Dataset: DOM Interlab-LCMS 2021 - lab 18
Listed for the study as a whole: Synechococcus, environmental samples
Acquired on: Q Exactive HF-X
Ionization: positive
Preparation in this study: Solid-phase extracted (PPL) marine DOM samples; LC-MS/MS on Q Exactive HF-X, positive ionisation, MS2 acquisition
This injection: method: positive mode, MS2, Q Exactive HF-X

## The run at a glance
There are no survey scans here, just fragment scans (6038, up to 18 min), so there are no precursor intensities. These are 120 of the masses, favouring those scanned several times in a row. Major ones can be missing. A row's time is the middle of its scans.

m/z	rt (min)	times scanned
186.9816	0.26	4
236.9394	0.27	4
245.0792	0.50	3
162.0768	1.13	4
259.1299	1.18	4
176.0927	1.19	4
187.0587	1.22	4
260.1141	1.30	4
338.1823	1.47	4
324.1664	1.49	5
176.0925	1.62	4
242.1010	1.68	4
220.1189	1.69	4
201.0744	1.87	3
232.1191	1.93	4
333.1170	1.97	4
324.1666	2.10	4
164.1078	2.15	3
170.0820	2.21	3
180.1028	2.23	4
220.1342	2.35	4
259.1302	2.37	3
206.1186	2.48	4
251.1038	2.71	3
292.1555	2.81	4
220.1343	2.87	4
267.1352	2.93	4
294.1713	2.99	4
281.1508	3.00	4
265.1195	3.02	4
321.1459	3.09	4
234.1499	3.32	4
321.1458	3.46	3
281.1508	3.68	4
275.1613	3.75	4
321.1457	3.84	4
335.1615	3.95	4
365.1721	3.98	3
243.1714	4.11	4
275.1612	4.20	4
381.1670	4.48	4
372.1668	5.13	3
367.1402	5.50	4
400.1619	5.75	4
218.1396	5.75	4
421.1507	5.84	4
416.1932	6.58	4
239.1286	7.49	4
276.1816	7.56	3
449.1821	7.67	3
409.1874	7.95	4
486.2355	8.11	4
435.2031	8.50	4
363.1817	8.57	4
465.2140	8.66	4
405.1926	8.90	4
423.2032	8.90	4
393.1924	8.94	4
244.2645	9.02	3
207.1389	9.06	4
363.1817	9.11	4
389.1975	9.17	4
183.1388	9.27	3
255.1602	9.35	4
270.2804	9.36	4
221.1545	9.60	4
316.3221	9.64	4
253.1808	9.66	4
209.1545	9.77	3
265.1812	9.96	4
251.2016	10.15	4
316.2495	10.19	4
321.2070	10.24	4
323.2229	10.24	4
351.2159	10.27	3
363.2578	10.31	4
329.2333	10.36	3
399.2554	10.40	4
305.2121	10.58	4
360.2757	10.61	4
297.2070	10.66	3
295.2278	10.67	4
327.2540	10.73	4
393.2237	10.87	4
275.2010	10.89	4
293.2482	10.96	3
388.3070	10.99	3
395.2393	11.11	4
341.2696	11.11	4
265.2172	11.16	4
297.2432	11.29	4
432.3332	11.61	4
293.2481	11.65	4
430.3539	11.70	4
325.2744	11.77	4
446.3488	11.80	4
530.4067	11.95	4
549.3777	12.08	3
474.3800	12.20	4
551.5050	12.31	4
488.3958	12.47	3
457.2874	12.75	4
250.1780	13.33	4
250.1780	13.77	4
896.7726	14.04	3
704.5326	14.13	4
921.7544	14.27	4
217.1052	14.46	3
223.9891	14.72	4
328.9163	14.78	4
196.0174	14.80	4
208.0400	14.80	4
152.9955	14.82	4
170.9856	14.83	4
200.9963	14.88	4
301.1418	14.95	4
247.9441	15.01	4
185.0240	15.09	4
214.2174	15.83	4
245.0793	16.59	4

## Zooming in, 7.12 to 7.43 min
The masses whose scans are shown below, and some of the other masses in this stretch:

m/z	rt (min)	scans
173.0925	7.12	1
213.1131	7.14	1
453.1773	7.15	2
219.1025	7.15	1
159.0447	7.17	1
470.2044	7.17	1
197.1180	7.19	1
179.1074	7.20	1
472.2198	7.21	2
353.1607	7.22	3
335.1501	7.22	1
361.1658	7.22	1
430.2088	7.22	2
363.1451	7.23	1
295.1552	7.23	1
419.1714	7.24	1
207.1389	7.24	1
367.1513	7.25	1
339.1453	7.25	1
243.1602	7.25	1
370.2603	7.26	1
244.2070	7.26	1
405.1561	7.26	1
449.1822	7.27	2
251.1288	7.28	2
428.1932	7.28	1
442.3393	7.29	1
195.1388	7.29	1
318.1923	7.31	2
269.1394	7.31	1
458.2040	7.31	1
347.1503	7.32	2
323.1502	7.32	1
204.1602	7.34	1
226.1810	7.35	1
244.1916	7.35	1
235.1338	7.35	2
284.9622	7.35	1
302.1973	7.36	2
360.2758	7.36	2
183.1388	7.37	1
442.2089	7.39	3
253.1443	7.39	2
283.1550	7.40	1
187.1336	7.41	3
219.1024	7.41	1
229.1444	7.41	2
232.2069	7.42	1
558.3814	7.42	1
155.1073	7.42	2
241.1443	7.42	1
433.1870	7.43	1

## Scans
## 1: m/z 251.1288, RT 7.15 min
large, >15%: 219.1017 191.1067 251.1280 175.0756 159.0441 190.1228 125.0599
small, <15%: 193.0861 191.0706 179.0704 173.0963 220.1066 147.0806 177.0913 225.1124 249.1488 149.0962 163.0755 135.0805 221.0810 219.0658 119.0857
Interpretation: C14H19O4+; most likely C14H18O4 as [M+H]+. No structure assigned. Estimated probability 0.97.
Fragment ions: 119.0857 C9H11+ (loss of C5H8O4); 125.0599 C7H9O2+ (loss of C7H10O2); 135.0805 C9H11O+ (loss of C5H8O3); 147.0806 C10H11O+ (loss of C4H8O3); 149.0962 C10H13O+ (loss of C4H6O3); 163.0755 C10H11O2+ (loss of C4H8O2); 173.0963 C12H13O+ (loss of C2H6O3); 175.0756 C11H11O2+ (loss of C3H8O2); 177.0913 C11H13O2+ (loss of C3H6O2); 179.0704 C10H11O3+ (loss of C4H8O); 191.0706 C11H11O3+ (loss of C3H8O); 191.1067 C12H15O2+ (loss of C2H4O2); 193.0861 C11H13O3+ (loss of C3H6O); 219.1017 C13H15O3+ (loss of CH4O); 221.0810 C12H13O4+ (loss of C2H6); 225.1124 C12H17O4+ (loss of C2H2); 251.1280 C14H19O4+ (precursor)

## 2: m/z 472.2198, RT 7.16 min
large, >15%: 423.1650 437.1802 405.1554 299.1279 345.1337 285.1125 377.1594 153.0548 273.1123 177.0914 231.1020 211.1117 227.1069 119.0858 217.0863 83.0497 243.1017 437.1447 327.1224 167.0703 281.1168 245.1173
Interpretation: Best ion formula, uncertain: C22H34NO10+. Estimated probability 0.57.
Fragment ions: 83.0497 C5H7O+; 119.0858 C9H11+; 153.0548 C8H9O3+; 167.0703 C9H11O3+; 177.0914 C11H13O2+; 211.1117 C15H15O+; 217.0863 C13H13O3+; 227.1069 C15H15O2+; 231.1020 C14H15O3+; 243.1017 C15H15O3+; 245.1173 C15H17O3+; 327.1224 C19H19O5+; 345.1337 C19H21O6+; 377.1594 C20H25O7+; 405.1554 C21H25O8+; 423.1650 C21H27O9+; 437.1802 C22H29O9+ (loss of H2O + NH3)

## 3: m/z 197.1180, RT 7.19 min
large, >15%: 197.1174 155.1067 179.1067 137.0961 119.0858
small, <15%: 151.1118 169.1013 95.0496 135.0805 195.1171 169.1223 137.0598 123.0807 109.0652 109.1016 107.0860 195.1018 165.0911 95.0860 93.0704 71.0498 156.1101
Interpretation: Ion formula C11H17O3+; adduct and structure open. Estimated probability 1.00.
Fragment ions: 71.0498 C4H7O+ (loss of C7H10O2); 93.0704 C7H9+ (loss of C4H8O3); 95.0496 C6H7O+ (loss of C5H10O2); 95.0860 C7H11+ (loss of C4H6O3); 107.0860 C8H11+ (loss of C3H6O3); 109.0652 C7H9O+ (loss of C4H8O2); 109.1016 C8H13+ (loss of C3H4O3); 119.0858 C9H11+ (loss of C2H6O3); 123.0807 C8H11O+ (loss of C3H6O2); 135.0805 C9H11O+ (loss of C2H6O2); 137.0598 C8H9O2+ (loss of C3H8O); 137.0961 C9H13O+ (loss of C2H4O2); 151.1118 C10H15O+ (loss of CH2O2); 155.1067 C9H15O2+ (loss of C2H2O); 165.0911 C10H13O2+ (loss of CH4O); 169.1223 C10H17O2+ (loss of CO); 179.1067 C11H15O2+ (loss of H2O); 197.1174 C11H17O3+ (precursor)

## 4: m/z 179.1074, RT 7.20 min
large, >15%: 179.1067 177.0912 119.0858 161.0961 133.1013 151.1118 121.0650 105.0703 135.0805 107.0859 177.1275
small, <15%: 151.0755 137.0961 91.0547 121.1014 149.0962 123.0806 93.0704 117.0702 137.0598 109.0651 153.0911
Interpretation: Ion formula C11H15O2+; adduct and structure open. Estimated probability 1.00.
Fragment ions: 91.0547 C7H7+ (loss of C4H8O2); 93.0704 C7H9+ (loss of C4H6O2); 105.0703 C8H9+ (loss of C3H6O2); 107.0859 C8H11+ (loss of C3H4O2); 109.0651 C7H9O+ (loss of C4H6O); 117.0702 C9H9+ (loss of C2H6O2); 119.0858 C9H11+ (loss of C2H4O2); 121.0650 C8H9O+ (loss of C3H6O); 121.1014 C9H13+ (loss of C2H2O2); 123.0806 C8H11O+ (loss of C3H4O); 133.1013 C10H13+ (loss of CH2O2); 135.0805 C9H11O+ (loss of C2H4O); 137.0598 C8H9O2+ (loss of C3H6); 137.0961 C9H13O+ (loss of C2H2O); 149.0962 C10H13O+ (loss of CH2O); 151.0755 C9H11O2+ (loss of C2H4); 151.1118 C10H15O+ (loss of CO); 153.0911 C9H13O2+ (loss of C2H2); 161.0961 C11H13O+ (loss of H2O); 179.1067 C11H15O2+ (precursor)

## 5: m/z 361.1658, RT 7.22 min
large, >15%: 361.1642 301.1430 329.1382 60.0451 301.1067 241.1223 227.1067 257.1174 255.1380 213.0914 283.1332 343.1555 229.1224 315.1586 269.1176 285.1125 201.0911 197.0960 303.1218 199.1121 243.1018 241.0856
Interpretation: Ion formula C20H25O6+; adduct and structure open. Estimated probability 0.99.
Fragment ions: 197.0960 C14H13O+ (loss of C6H12O5); 199.1121 C14H15O+ (loss of C6H10O5); 201.0911 C13H13O2+ (loss of C7H12O4); 213.0914 C14H13O2+ (loss of C6H12O4); 227.1067 C15H15O2+ (loss of C5H10O4); 229.1224 C15H17O2+ (loss of C5H8O4); 241.0856 C15H13O3+ (loss of C5H12O3); 241.1223 C16H17O2+ (loss of C4H8O4); 243.1018 C15H15O3+ (loss of C5H10O3); 255.1380 C17H19O2+ (loss of C3H6O4); 257.1174 C16H17O3+ (loss of C4H8O3); 269.1176 C17H17O3+ (loss of C3H8O3); 283.1332 C18H19O3+ (loss of C2H6O3); 285.1125 C17H17O4+ (loss of C3H8O2); 301.1067 C17H17O5+ (loss of C3H8O); 301.1430 C18H21O4+ (loss of C2H4O2); 303.1218 C17H19O5+ (loss of C3H6O); 315.1586 C19H23O4+ (loss of CH2O2); 329.1382 C19H21O5+ (loss of CH4O); 343.1555 C20H23O5+ (loss of H2O); 361.1642 C20H25O6+ (precursor)

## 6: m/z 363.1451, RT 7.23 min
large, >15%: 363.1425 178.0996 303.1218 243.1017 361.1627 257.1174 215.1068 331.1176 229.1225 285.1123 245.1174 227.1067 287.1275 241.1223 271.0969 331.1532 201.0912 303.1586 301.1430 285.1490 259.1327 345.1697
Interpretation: C19H23O7+; most likely C19H22O7 as [M+H]+. No structure assigned. Estimated probability 0.91.
Fragment ions: 178.0996 C11H14O2+•; 201.0912 C13H13O2+ (loss of C6H10O5); 215.1068 C14H15O2+ (loss of C5H8O5); 227.1067 C15H15O2+ (loss of C4H8O5); 229.1225 C15H17O2+ (loss of C4H6O5); 241.1223 C16H17O2+ (loss of C3H6O5); 243.1017 C15H15O3+ (loss of C4H8O4); 245.1174 C15H17O3+ (loss of C4H6O4); 257.1174 C16H17O3+ (loss of C3H6O4); 259.1327 C16H19O3+ (loss of C3H4O4); 271.0969 C16H15O4+ (loss of C3H8O3); 285.1123 C17H17O4+ (loss of C2H6O3); 285.1490 C18H21O3+ (loss of CH2O4); 287.1275 C17H19O4+ (loss of C2H4O3); 301.1430 C18H21O4+ (loss of CH2O3); 303.1218 C17H19O5+ (loss of C2H4O2); 331.1176 C18H19O6+ (loss of CH4O); 363.1425 C19H23O7+ (precursor)

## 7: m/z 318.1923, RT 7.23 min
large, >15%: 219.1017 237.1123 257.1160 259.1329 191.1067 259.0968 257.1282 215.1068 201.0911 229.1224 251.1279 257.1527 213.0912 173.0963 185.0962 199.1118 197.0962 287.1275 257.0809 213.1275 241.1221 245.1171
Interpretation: Likely calcium adduct ion: CaC10H31N4O3Na+. Estimated probability 0.61.

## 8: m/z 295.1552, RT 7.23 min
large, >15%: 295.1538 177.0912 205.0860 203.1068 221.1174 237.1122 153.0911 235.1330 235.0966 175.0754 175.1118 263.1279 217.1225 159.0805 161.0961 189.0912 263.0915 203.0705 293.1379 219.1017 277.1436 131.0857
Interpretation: Ion formula C16H23O5+; adduct and structure open. Estimated probability 0.99.
Fragment ions: 131.0857 C10H11+ (loss of C6H12O5); 153.0911 C9H13O2+ (loss of C7H10O3); 159.0805 C11H11O+ (loss of C5H12O4); 161.0961 C11H13O+ (loss of C5H10O4); 175.0754 C11H11O2+ (loss of C5H12O3); 175.1118 C12H15O+ (loss of C4H8O4); 177.0912 C11H13O2+ (loss of C5H10O3); 189.0912 C12H13O2+ (loss of C4H10O3); 203.1068 C13H15O2+ (loss of C3H8O3); 205.0860 C12H13O3+ (loss of C4H10O2); 217.1225 C14H17O2+ (loss of C2H6O3); 219.1017 C13H15O3+ (loss of C3H8O2); 221.1174 C13H17O3+ (loss of C3H6O2); 235.0966 C13H15O4+ (loss of C3H8O); 235.1330 C14H19O3+ (loss of C2H4O2); 237.1122 C13H17O4+ (loss of C3H6O); 263.1279 C15H19O4+ (loss of CH4O); 277.1436 C16H21O4+ (loss of H2O); 295.1538 C16H23O5+ (precursor)

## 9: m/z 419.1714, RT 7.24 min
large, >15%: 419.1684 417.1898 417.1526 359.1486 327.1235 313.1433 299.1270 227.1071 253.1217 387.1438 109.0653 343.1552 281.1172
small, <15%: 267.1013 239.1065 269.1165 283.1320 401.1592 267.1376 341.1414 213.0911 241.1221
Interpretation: C22H27O8+; most likely C22H26O8 as [M+H]+. No structure assigned. Estimated probability 0.83.
Fragment ions: 109.0653 C7H9O+; 213.0911 C14H13O2+; 227.1071 C15H15O2+ (loss of C7H12O6); 239.1065 C16H15O2+ (loss of C6H12O6); 241.1221 C16H17O2+ (loss of C6H10O6); 253.1217 C17H17O2+ (loss of C5H10O6); 267.1013 C17H15O3+ (loss of C5H12O5); 267.1376 C18H19O2+ (loss of C4H8O6); 269.1165 C17H17O3+ (loss of C5H10O5); 281.1172 C18H17O3+ (loss of C4H10O5); 283.1320 C18H19O3+ (loss of C4H8O5); 299.1270 C18H19O4+ (loss of C4H8O4); 313.1433 C19H21O4+ (loss of C3H6O4); 327.1235 C19H19O5+ (loss of C3H8O3); 343.1552 C20H23O5+ (loss of C2H4O3); 359.1486 C20H23O6+ (loss of C2H4O2); 387.1438 C21H23O7+ (loss of CH4O); 401.1592 C22H25O7+ (loss of H2O); 419.1684 C22H27O8+ (precursor)

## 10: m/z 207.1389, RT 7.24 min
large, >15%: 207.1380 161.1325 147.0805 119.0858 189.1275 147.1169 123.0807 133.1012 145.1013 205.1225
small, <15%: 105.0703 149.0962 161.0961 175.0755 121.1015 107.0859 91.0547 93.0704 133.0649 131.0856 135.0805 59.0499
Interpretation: Ion formula C13H19O2+; adduct and structure open. Estimated probability 1.00.
Fragment ions: 59.0499 C3H7O+ (loss of C10H12O); 91.0547 C7H7+ (loss of C6H12O2); 93.0704 C7H9+ (loss of C6H10O2); 105.0703 C8H9+ (loss of C5H10O2); 107.0859 C8H11+ (loss of C5H8O2); 119.0858 C9H11+ (loss of C4H8O2); 121.1015 C9H13+ (loss of C4H6O2); 123.0807 C8H11O+ (loss of C5H8O); 131.0856 C10H11+ (loss of C3H8O2); 133.0649 C9H9O+ (loss of C4H10O); 133.1012 C10H13+ (loss of C3H6O2); 135.0805 C9H11O+ (loss of C4H8O); 145.1013 C11H13+ (loss of C2H6O2); 147.0805 C10H11O+ (loss of C3H8O); 147.1169 C11H15+ (loss of C2H4O2); 149.0962 C10H13O+ (loss of C3H6O); 161.0961 C11H13O+ (loss of C2H6O); 161.1325 C12H17+ (loss of CH2O2); 189.1275 C13H17O+ (loss of H2O); 207.1380 C13H19O2+ (precursor)

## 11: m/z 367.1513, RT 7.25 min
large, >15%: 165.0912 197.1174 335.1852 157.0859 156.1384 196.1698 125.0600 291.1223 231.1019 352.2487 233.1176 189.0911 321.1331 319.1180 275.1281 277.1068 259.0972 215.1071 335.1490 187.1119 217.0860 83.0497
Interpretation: Low-mass fragments fit 83.0497 C5H7O+.

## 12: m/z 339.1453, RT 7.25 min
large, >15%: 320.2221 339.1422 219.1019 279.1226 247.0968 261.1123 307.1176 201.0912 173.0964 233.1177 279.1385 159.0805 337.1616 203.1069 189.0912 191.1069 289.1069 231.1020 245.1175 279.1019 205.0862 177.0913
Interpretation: C17H23O7+; most likely C17H22O7 as [M+H]+. No structure assigned. Estimated probability 0.78.
Chance of each structure for C17H22O7 [M+H]+: 15-Acetyldeoxynivalenol, CC(=O)OCC12C(C=C(C)C(=O)C1O)OC1C(O)CC2(C)C12CO2, p=13%; CC(=O)OC1C(=O)C(C)=CCC12C1C(C)COC(=O)C1OC2(C)O, p=9%; not listed, p=78%
Fragment ions: 159.0805 C11H11O+ (loss of C6H12O6); 173.0964 C12H13O+ (loss of C5H10O6); 177.0913 C11H13O2+ (loss of C6H10O5); 189.0912 C12H13O2+ (loss of C5H10O5); 191.1069 C12H15O2+ (loss of C5H8O5); 201.0912 C13H13O2+ (loss of C4H10O5); 203.1069 C13H15O2+ (loss of C4H8O5); 205.0862 C12H13O3+ (loss of C5H10O4); 219.1019 C13H15O3+ (loss of C4H8O4); 231.1020 C14H15O3+ (loss of C3H8O4); 233.1177 C14H17O3+ (loss of C3H6O4); 245.1175 C15H17O3+ (loss of C2H6O4); 247.0968 C14H15O4+ (loss of C3H8O3); 261.1123 C15H17O4+ (loss of C2H6O3); 279.1226 C15H19O5+ (loss of C2H4O2); 289.1069 C16H17O5+; 307.1176 C16H19O6+ (loss of CH4O); 339.1422 C17H23O7+ (precursor)

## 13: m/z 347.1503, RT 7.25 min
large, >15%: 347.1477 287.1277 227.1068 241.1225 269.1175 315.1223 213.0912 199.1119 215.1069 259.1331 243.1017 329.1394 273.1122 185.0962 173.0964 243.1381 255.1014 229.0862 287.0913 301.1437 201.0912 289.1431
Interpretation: Ion formula C19H23O6+; adduct and structure open. Estimated probability 1.00.
Fragment ions: 173.0964 C12H13O+ (loss of C7H10O5); 185.0962 C13H13O+ (loss of C6H10O5); 199.1119 C14H15O+ (loss of C5H8O5); 201.0912 C13H13O2+ (loss of C6H10O4); 213.0912 C14H13O2+ (loss of C5H10O4); 215.1069 C14H15O2+ (loss of C5H8O4); 227.1068 C15H15O2+ (loss of C4H8O4); 229.0862 C14H13O3+ (loss of C5H10O3); 241.1225 C16H17O2+ (loss of C3H6O4); 243.1017 C15H15O3+ (loss of C4H8O3); 243.1381 C16H19O2+ (loss of C3H4O4); 255.1014 C16H15O3+ (loss of C3H8O3); 259.1331 C16H19O3+ (loss of C3H4O3); 269.1175 C17H17O3+ (loss of C2H6O3); 273.1122 C16H17O4+ (loss of C3H6O2); 287.0913 C16H15O5+ (loss of C3H8O); 287.1277 C17H19O4+ (loss of C2H4O2); 289.1431 C17H21O4+ (loss of C2H2O2); 301.1437 C18H21O4+ (loss of CH2O2); 315.1223 C18H19O5+ (loss of CH4O); 329.1394 C19H21O5+ (loss of H2O); 347.1477 C19H23O6+ (precursor)

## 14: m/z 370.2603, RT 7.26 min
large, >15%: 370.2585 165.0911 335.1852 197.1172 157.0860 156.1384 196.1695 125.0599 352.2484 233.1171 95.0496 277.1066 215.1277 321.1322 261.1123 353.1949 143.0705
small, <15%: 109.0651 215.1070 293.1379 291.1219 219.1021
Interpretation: Ion formula C20H36NO5+; adduct and structure open. Estimated probability 0.99.
Fragment ions: 95.0496 C6H7O+; 109.0651 C7H9O+; 125.0599 C7H9O2+; 143.0705 C7H11O3+; 156.1384 C9H18NO+; 157.0860 C8H13O3+; 165.0911 C10H13O2+; 196.1695 C12H22NO+ (loss of C8H14O4); 197.1172 C11H17O3+ (loss of C9H19NO2); 215.1277 C11H19O4+ (loss of C9H17NO); 352.2484 C20H34NO4+ (loss of H2O); 370.2585 C20H36NO5+ (precursor)

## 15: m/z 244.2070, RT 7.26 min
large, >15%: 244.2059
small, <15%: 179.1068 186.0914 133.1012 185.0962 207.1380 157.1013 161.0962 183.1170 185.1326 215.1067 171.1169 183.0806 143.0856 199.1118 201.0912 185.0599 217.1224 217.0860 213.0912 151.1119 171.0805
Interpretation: Neutral losses: C3H9N to 185.1326. Low-mass fragments fit 171.1169 C13H15+, 157.1013 C12H13+, 143.0856 C11H11+, 133.1012 C10H13+.

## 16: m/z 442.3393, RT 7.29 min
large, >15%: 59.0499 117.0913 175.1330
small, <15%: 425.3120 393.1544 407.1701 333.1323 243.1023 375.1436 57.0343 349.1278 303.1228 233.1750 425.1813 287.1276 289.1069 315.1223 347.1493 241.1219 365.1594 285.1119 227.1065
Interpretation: Likely PPG (7), CC(O)COC(C)COC(C)COC(C)COC(C)COC(C)COC(C)CO (C21H44O8, [M+NH4]+). Estimated probability 0.83.
Chance of each structure for C21H44O8 [M+NH4]+: PPG (7), CC(O)COC(C)COC(C)COC(C)COC(C)COC(C)COC(C)CO, p=83%; not listed, p=17%
Fragment ions: 57.0343 C3H5O+; 59.0499 C3H7O+; 117.0913 C6H13O2+; 175.1330 C9H19O3+; 233.1750 C12H25O4+; 425.3120 C21H45O8+ (loss of NH3)

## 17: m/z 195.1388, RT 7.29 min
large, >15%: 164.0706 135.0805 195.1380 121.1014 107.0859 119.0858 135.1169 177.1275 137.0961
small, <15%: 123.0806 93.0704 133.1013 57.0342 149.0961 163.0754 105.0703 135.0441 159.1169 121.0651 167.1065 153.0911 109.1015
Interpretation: Ion formula C12H19O2+; adduct and structure open. Estimated probability 1.00.
Fragment ions: 57.0342 C3H5O+ (loss of C9H14O); 93.0704 C7H9+ (loss of C5H10O2); 105.0703 C8H9+ (loss of C4H10O2); 107.0859 C8H11+ (loss of C4H8O2); 109.1015 C8H13+ (loss of C4H6O2); 119.0858 C9H11+ (loss of C3H8O2); 121.0651 C8H9O+ (loss of C4H10O); 121.1014 C9H13+ (loss of C3H6O2); 123.0806 C8H11O+ (loss of C4H8O); 133.1013 C10H13+ (loss of C2H6O2); 135.0805 C9H11O+ (loss of C3H8O); 135.1169 C10H15+ (loss of C2H4O2); 137.0961 C9H13O+ (loss of C3H6O); 149.0961 C10H13O+ (loss of C2H6O); 153.0911 C9H13O2+ (loss of C3H6); 159.1169 C12H15+ (loss of 2 H2O); 167.1065 C10H15O2+ (loss of C2H4); 177.1275 C12H17O+ (loss of H2O); 195.1380 C12H19O2+ (precursor)

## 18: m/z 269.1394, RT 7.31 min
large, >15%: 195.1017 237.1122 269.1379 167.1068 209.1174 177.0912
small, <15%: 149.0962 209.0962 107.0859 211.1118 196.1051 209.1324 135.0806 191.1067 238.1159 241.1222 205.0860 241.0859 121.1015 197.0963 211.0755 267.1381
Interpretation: C14H21O5+; most likely C14H20O5 as [M+H]+. No structure assigned. Estimated probability 0.97.
Fragment ions: 107.0859 C8H11+ (loss of C6H10O5); 121.1015 C9H13+ (loss of C5H8O5); 135.0806 C9H11O+ (loss of C5H10O4); 149.0962 C10H13O+ (loss of C4H8O4); 167.1068 C10H15O2+ (loss of C4H6O3); 177.0912 C11H13O2+ (loss of C3H8O3); 191.1067 C12H15O2+ (loss of C2H6O3); 195.1017 C11H15O3+ (loss of C3H6O2); 197.0963 C14H13O+; 205.0860 C12H13O3+; 209.1174 C12H17O3+ (loss of C2H4O2); 237.1122 C13H17O4+ (loss of CH4O); 269.1379 C14H21O5+ (precursor)

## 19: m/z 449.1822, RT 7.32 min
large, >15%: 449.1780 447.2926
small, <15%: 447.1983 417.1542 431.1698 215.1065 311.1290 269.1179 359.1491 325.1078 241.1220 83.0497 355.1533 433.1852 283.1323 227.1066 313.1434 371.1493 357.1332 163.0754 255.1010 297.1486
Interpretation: Neutral losses: H2O to 431.1698, CH4O to 417.1542, C6H12O6 to 269.1179. Low-mass fragments fit 83.0497 C5H7O+.

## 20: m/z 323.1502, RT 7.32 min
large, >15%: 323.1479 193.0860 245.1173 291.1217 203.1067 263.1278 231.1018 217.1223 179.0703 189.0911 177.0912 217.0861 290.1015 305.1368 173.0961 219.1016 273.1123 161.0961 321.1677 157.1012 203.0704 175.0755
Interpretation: C17H23O6+; most likely C17H22O6 as [M+H]+. No structure assigned. Estimated probability 0.83.
Fragment ions: 157.1012 C12H13+ (loss of C5H10O6); 161.0961 C11H13O+ (loss of C6H10O5); 173.0961 C12H13O+ (loss of C5H10O5); 175.0755 C11H11O2+ (loss of C6H12O4); 177.0912 C11H13O2+ (loss of C6H10O4); 179.0703 C10H11O3+ (loss of C7H12O3); 189.0911 C12H13O2+ (loss of C5H10O4); 193.0860 C11H13O3+ (loss of C6H10O3); 203.0704 C12H11O3+ (loss of C5H12O3); 203.1067 C13H15O2+ (loss of C4H8O4); 217.0861 C13H13O3+ (loss of C4H10O3); 217.1223 C14H17O2+ (loss of C3H6O4); 219.1016 C13H15O3+ (loss of C4H8O3); 231.1018 C14H15O3+ (loss of C3H8O3); 245.1173 C15H17O3+ (loss of C2H6O3); 263.1278 C15H19O4+ (loss of C2H4O2); 273.1123 C16H17O4+; 291.1217 C16H19O5+ (loss of CH4O); 323.1479 C17H23O6+ (precursor)

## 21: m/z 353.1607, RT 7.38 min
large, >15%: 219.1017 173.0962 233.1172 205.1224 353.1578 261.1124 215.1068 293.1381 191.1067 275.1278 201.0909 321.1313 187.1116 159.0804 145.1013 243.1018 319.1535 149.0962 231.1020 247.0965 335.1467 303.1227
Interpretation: C18H25O7+; most likely C18H24O7 as [M+H]+. No structure assigned. Estimated probability 0.84.
Fragment ions: 145.1013 C11H13+; 149.0962 C10H13O+; 159.0804 C11H11O+ (loss of C7H14O6); 173.0962 C12H13O+ (loss of C6H12O6); 187.1116 C13H15O+ (loss of C5H10O6); 191.1067 C12H15O2+ (loss of C6H10O5); 201.0909 C13H13O2+ (loss of C5H12O5); 205.1224 C13H17O2+ (loss of C5H8O5); 215.1068 C14H15O2+ (loss of C4H10O5); 219.1017 C13H15O3+ (loss of C5H10O4); 231.1020 C14H15O3+ (loss of C4H10O4); 233.1172 C14H17O3+ (loss of C4H8O4); 243.1018 C15H15O3+; 247.0965 C14H15O4+ (loss of C4H10O3); 261.1124 C15H17O4+ (loss of C3H8O3); 275.1278 C16H19O4+ (loss of C2H6O3); 293.1381 C16H21O5+ (loss of C2H4O2); 303.1227 C17H19O5+; 353.1578 C18H25O7+ (precursor)

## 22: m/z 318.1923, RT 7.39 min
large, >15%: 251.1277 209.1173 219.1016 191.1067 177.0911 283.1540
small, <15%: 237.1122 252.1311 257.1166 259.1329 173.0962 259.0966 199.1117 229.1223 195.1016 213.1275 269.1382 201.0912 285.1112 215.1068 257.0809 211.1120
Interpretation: C15H28NO6+; most likely C15H24O6 as [M+NH4]+. No structure assigned. Estimated probability 0.99.
Fragment ions: 173.0962 C12H13O+; 191.1067 C12H15O2+; 199.1117 C14H15O+; 201.0912 C13H13O2+; 209.1173 C12H17O3+; 215.1068 C14H15O2+; 219.1016 C13H15O3+; 229.1223 C15H17O2+; 237.1122 C13H17O4+; 251.1277 C14H19O4+; 269.1382 C14H21O5+; 283.1540 C15H23O5+ (loss of H2O + NH3)

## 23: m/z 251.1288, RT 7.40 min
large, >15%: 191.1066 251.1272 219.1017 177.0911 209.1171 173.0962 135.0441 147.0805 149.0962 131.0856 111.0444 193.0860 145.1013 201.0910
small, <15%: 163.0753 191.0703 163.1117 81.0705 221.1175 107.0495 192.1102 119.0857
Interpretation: Ion formula C14H19O4+; adduct and structure open. Estimated probability 1.00.
Fragment ions: 81.0705 C6H9+ (loss of C8H10O4); 107.0495 C7H7O+ (loss of C7H12O3); 111.0444 C6H7O2+ (loss of C8H12O2); 119.0857 C9H11+ (loss of C5H8O4); 131.0856 C10H11+ (loss of C4H8O4); 135.0441 C8H7O2+ (loss of C6H12O2); 145.1013 C11H13+ (loss of C3H6O4); 147.0805 C10H11O+ (loss of C4H8O3); 149.0962 C10H13O+ (loss of C4H6O3); 163.0753 C10H11O2+ (loss of C4H8O2); 163.1117 C11H15O+ (loss of C3H4O3); 173.0962 C12H13O+ (loss of C2H6O3); 177.0911 C11H13O2+ (loss of C3H6O2); 191.0703 C11H11O3+ (loss of C3H8O); 191.1066 C12H15O2+ (loss of C2H4O2); 193.0860 C11H13O3+ (loss of C3H6O); 201.0910 C13H13O2+; 209.1171 C12H17O3+ (loss of C2H2O); 219.1017 C13H15O3+ (loss of CH4O); 221.1175 C13H17O3+ (loss of CH2O); 251.1272 C14H19O4+ (precursor)

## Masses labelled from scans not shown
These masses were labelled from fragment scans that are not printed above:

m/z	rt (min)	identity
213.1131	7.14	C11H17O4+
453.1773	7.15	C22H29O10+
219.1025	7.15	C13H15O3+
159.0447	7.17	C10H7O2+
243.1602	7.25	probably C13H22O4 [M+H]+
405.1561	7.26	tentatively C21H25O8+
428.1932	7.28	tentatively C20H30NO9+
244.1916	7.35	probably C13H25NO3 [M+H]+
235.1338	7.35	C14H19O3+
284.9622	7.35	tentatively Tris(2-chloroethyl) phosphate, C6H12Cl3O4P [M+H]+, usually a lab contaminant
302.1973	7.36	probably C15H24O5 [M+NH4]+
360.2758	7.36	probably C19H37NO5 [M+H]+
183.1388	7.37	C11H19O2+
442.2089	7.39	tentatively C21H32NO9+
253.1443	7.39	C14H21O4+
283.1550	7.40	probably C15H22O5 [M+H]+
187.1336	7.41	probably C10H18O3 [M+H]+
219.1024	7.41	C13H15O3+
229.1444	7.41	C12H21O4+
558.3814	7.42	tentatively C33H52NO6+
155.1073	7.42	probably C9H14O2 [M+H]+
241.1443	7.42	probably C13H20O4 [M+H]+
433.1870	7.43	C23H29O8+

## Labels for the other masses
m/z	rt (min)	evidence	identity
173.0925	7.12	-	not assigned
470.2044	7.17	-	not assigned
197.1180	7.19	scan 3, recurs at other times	C11H17O3+ (perhaps background, or a peak's tail)
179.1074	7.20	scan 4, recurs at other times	C11H15O2+ (perhaps background, or a peak's tail)
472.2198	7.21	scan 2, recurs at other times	tentatively C22H34NO10+ (perhaps background, or a peak's tail)
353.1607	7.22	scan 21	probably C18H24O7 [M+H]+
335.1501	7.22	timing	probably [M+H-H2O]+ of the molecule that gives 353.1607 (C18H24O7)
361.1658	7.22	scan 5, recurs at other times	C20H25O6+ (perhaps background, or a peak's tail)
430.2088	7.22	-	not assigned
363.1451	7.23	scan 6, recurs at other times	probably C19H22O7 [M+H]+ (perhaps background, or a peak's tail)
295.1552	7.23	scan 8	C16H23O5+
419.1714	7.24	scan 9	probably C22H26O8 [M+H]+
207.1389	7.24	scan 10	C13H19O2+
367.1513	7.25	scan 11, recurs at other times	not assigned (perhaps background, or a peak's tail)
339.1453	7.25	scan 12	probably C17H22O7 [M+H]+
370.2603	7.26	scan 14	C20H36NO5+
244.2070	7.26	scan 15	not assigned
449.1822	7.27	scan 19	not assigned
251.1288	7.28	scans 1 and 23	probably C14H18O4 [M+H]+
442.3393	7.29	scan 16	likely PPG (7), C21H44O8 [M+NH4]+, usually a lab contaminant
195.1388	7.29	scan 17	C12H19O2+
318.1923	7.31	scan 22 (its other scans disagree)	probably C15H24O6 [M+NH4]+
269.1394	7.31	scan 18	probably C14H20O5 [M+H]+
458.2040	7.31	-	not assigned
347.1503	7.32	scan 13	C19H23O6+
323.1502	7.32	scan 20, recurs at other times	probably C17H22O6 [M+H]+ (perhaps background, or a peak's tail)
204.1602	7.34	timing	probably [M+NH4]+ of the molecule that gives 187.1336 (C10H18O3)
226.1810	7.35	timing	probably [M+H-H2O]+ of the molecule that gives 244.1916 (C13H25NO3)
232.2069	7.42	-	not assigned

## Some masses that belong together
- At 7.22 min, 2 masses probably come from one molecule, C18H24O7: 353.1607 [M+H]+ and 335.1501 [M+H-H2O]+.
- At 7.35 min, 2 masses probably come from one molecule, C13H25NO3: 244.1916 [M+H]+ and 226.1810 [M+H-H2O]+.
- At 7.41 min, 2 masses probably come from one molecule, C10H18O3: 187.1336 [M+H]+ and 204.1602 [M+NH4]+.